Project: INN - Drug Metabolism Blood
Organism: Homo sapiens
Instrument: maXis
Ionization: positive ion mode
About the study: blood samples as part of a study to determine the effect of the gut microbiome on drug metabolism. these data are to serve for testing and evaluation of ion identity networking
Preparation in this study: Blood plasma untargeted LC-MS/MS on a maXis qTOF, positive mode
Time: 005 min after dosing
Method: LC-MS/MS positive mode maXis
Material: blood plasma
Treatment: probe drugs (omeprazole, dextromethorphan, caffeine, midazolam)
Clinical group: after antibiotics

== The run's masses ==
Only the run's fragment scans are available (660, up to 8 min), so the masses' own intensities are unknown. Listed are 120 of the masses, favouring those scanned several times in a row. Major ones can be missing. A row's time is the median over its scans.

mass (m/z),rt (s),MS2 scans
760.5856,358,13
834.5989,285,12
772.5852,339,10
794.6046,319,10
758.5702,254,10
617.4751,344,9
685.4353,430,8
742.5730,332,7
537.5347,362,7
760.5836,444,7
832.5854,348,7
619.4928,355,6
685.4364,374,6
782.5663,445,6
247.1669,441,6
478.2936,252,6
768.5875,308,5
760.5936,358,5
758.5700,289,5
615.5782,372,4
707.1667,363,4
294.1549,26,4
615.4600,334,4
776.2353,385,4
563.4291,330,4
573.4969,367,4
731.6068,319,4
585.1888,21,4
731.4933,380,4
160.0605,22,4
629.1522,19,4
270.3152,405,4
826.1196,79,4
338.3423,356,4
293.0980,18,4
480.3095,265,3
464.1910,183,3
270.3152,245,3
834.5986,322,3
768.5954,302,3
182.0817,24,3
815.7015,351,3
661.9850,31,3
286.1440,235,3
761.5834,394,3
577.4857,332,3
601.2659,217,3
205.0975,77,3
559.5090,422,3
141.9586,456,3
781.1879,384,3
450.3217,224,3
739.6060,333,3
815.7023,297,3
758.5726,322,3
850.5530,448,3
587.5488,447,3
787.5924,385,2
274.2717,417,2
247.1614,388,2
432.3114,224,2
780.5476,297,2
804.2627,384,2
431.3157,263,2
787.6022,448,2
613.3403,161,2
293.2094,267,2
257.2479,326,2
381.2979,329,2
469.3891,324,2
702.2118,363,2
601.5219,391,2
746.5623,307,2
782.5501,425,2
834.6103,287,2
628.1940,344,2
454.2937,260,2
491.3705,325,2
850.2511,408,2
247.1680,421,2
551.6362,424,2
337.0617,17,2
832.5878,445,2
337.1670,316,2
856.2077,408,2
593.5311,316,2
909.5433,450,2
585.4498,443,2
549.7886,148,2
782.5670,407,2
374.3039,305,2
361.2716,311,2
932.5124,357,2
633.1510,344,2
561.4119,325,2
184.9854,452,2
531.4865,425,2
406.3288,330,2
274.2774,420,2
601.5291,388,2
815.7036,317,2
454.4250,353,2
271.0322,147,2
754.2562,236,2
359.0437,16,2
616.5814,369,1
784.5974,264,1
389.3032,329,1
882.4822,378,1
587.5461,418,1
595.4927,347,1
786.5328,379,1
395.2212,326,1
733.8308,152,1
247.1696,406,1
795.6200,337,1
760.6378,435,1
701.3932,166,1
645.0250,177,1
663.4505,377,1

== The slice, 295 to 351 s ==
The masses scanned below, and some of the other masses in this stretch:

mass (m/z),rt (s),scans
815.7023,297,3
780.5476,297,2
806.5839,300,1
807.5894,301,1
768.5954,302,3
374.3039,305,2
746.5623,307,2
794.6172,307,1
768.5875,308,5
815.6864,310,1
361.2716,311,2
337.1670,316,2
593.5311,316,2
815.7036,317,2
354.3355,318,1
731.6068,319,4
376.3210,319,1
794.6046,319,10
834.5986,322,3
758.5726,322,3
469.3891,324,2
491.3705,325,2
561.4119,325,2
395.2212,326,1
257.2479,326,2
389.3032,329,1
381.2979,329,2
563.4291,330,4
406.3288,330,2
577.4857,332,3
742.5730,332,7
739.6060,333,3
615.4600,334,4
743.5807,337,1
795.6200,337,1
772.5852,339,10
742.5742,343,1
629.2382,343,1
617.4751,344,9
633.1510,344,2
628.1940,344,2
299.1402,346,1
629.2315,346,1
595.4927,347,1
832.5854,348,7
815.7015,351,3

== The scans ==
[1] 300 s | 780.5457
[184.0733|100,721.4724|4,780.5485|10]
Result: Ion formula probably C44H79NO8P+. A better scan would help confirm this. Confidence 0.59.
Assigned peaks:
780.5485 = C44H79NO8P+ precursor
721.4724 = C41H70O8P+ (C3H9N lost)
184.0733 = C5H15NO4P+

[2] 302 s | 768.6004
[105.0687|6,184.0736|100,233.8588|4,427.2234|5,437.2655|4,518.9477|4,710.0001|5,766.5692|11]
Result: Ion C44H83NO7P+, likely [M+H]+ of C44H82NO7P; structure open. A better scan would help confirm this. Confidence 0.75.
Assigned peaks:
437.2655 = C21H42O7P+
427.2234 = C22H36O6P+
105.0687 = C8H9+

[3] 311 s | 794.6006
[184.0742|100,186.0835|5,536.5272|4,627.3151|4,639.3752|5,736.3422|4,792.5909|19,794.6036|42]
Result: Tentatively the lipid PC O-38:5 (C46H84NO7P, [M+H]+). Confidence 0.58.

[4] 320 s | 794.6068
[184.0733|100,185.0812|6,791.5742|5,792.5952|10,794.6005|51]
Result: Level 3: PC O-38:5 | C46H84NO7P | [M+H]+. Sum composition; the individual chains are not resolved.
Assigned peaks:
794.6005 = C46H85NO7P+ precursor
185.0812 = C9H13O4+
184.0733 = C5H15NO4P+

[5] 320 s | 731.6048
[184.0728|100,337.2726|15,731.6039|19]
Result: Level 3: SM 36:1;O2 | C41H83N2O6P | [M+H]+.
Assigned peaks:
731.6039 = C41H84N2O6P+ precursor
184.0728 = C5H15NO4P+

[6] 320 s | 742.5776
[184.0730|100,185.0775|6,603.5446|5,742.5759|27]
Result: [M+H]+ of PC O-34:3, C42H80NO7P (rule-based lipid annotation). Sum composition; the individual chains are not resolved.
Assigned peaks:
742.5759 = C42H81NO7P+ precursor
603.5446 = C36H76O4P+
184.0730 = C5H15NO4P+

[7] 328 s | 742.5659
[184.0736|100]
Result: Tentatively the lipid PC O-34:3 (C42H80NO7P, [M+H]+). A better scan would help confirm this. Confidence 0.63.

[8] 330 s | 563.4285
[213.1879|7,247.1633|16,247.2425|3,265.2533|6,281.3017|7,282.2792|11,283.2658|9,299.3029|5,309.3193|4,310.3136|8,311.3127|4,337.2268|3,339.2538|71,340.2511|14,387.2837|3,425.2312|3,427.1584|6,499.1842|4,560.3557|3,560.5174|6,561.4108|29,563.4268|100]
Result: Ion formula probably C32H60NaO6+. A better scan would help confirm this.

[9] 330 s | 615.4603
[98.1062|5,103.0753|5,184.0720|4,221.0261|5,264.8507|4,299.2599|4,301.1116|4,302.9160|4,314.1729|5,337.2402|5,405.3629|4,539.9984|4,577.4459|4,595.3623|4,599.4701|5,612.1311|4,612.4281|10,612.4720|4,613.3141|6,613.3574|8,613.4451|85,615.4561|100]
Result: Ion formula probably C36H64NaO6+. A better scan would help confirm this.

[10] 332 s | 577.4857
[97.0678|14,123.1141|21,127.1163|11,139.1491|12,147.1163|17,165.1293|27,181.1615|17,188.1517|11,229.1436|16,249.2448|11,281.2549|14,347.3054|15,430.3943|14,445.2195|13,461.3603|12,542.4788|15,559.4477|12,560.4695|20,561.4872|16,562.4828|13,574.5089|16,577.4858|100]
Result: Ion formula probably C36H65O5+. A better scan would help confirm this. Some main peaks are unassigned, so the spectrum may be mixed.

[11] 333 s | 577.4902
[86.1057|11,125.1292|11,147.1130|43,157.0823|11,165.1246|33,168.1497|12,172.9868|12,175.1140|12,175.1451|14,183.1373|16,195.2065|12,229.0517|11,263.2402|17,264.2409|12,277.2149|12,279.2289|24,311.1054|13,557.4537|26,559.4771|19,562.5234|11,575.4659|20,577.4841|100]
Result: Ion formula probably C36H65O5+. A better scan would help confirm this.

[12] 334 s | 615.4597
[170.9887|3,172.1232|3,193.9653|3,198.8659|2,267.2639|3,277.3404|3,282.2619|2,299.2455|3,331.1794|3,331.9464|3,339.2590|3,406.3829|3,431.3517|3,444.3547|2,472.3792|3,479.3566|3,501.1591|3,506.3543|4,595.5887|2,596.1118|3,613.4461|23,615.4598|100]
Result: Ion formula probably C38H63O6+. A better scan would help confirm this.

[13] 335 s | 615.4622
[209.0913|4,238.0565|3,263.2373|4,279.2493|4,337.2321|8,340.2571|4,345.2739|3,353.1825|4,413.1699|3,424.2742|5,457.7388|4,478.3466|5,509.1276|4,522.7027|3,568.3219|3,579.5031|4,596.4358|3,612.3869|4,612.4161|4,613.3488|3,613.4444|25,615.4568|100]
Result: Ion formula probably C36H64NaO6+. A better scan would help confirm this.

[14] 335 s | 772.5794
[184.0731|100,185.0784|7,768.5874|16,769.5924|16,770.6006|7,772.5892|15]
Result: Ion C43H83NO8P+, likely [M+H]+ of C43H82NO8P; structure open. A better scan would help confirm this. Confidence 0.85.
Assigned peaks:
772.5892 = C43H83NO8P+ precursor
184.0731 = C5H15NO4P+

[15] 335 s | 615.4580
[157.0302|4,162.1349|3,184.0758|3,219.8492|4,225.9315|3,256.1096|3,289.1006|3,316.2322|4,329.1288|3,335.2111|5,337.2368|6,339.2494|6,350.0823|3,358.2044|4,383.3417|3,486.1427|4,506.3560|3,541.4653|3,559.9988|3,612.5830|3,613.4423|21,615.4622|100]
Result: Ion formula probably C36H64NaO6+. A better scan would help confirm this.

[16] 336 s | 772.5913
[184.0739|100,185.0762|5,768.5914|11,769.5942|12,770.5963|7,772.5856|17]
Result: Ion C43H83NO8P+, likely [M+H]+ of C43H82NO8P; structure open. A better scan would help confirm this. Confidence 0.85.

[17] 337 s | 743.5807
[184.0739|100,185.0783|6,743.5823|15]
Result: Likely the lipid PC O-34:3 (C42H80NO7P, [M+H]+). What was isolated is the M+1 isotope of that ion. Confidence 0.83.

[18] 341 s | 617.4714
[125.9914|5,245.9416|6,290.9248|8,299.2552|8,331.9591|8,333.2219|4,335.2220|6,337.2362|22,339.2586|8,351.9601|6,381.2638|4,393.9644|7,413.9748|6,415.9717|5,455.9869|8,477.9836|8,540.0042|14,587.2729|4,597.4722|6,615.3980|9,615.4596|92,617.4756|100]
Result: Ion formula probably C36H66NaO6+. A better scan would help confirm this.

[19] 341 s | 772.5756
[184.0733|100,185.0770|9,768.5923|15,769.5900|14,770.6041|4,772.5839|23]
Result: Ion formula probably C43H83NO8P+. A better scan would help confirm this. Confidence 0.74.
Assigned peaks:
772.5839 = C43H83NO8P+ precursor
184.0733 = C5H15NO4P+

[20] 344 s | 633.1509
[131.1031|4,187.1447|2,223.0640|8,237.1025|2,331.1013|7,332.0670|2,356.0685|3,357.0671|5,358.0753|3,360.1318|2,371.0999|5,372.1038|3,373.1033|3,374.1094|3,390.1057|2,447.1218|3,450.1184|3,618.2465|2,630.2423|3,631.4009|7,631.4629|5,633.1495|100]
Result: Ion formula probably C27H30NaO16+. Another ion of the same compound would help confirm this. Confidence 0.75.
Assigned peaks:
633.1495 = C27H30NaO16+ precursor
447.1218 = C20H24NaO10+
373.1033 = C21H18NaO5+

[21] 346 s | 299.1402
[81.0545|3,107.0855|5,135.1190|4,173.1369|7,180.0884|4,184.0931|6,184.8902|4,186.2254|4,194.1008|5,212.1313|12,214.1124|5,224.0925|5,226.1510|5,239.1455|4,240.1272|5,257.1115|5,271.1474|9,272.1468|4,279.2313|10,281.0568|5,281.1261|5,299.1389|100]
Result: Ion formula probably C17H19N2O3+. A better scan would help confirm this.

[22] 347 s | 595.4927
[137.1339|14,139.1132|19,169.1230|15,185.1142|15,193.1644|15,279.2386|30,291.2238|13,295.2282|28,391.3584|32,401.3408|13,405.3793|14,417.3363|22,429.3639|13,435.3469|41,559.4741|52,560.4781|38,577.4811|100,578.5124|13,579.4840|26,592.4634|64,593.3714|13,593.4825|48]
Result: Ion formula probably C36H67O6+. Confidence 0.83.
Assigned peaks:
577.4811 = C36H65O5+ (H2O lost)
559.4741 = C36H63O4+ (2 H2O lost)
435.3469 = C27H47O4+
391.3584 = C26H47O2+
295.2282 = C18H31O3+
169.1230 = C10H17O2+
139.1132 = C9H15O+
137.1339 = C10H17+

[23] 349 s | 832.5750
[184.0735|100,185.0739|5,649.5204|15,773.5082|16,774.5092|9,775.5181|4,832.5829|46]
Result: Ion formula probably C46H84NNaO8P+. Confidence 0.61.
Assigned peaks:
832.5829 = C46H84NNaO8P+ precursor
775.5181 = C43H77NaO8P+ (C3H7N lost)
774.5092 = C42H74NNaO8P+ (C4H10 lost)
773.5082 = C43H75NaO8P+ (C3H9N lost)

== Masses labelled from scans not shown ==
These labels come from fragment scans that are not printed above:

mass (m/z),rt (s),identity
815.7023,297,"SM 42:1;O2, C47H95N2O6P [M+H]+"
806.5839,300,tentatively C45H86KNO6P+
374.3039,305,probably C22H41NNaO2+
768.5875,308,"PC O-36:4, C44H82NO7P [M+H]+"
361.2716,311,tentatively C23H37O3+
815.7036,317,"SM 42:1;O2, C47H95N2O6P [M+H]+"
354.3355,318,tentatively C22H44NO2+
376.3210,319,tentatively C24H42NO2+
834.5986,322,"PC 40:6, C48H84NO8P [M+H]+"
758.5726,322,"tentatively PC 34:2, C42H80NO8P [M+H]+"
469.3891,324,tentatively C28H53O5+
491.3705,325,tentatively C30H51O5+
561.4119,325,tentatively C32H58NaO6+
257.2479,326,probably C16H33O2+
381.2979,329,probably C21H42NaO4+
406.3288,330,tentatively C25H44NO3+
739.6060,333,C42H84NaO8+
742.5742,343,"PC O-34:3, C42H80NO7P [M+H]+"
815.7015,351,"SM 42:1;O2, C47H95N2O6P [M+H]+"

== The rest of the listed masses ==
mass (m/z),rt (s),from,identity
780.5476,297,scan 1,tentatively C44H79NO8P+
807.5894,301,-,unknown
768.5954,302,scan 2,probably C44H82NO7P [M+H]+
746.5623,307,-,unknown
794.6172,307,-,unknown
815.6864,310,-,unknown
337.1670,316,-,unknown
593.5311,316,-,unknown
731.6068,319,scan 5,"SM 36:1;O2, C41H83N2O6P [M+H]+"
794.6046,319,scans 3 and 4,"PC O-38:5, C46H84NO7P [M+H]+"
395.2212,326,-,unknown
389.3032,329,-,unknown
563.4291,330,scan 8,tentatively C32H60NaO6+
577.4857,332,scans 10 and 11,tentatively C36H65O5+ (the spectrum may be mixed)
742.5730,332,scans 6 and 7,"PC O-34:3, C42H80NO7P [M+H]+"
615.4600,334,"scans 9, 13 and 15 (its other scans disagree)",tentatively C36H64NaO6+
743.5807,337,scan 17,perhaps an isotope peak of C42H81NO7P+
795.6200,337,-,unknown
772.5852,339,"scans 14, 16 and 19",probably C43H82NO8P [M+H]+
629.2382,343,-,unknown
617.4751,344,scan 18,tentatively C36H66NaO6+
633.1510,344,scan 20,tentatively C27H30NaO16+
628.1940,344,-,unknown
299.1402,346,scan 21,tentatively C17H19N2O3+
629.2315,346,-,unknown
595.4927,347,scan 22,tentatively C36H67O6+
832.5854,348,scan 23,tentatively C46H84NNaO8P+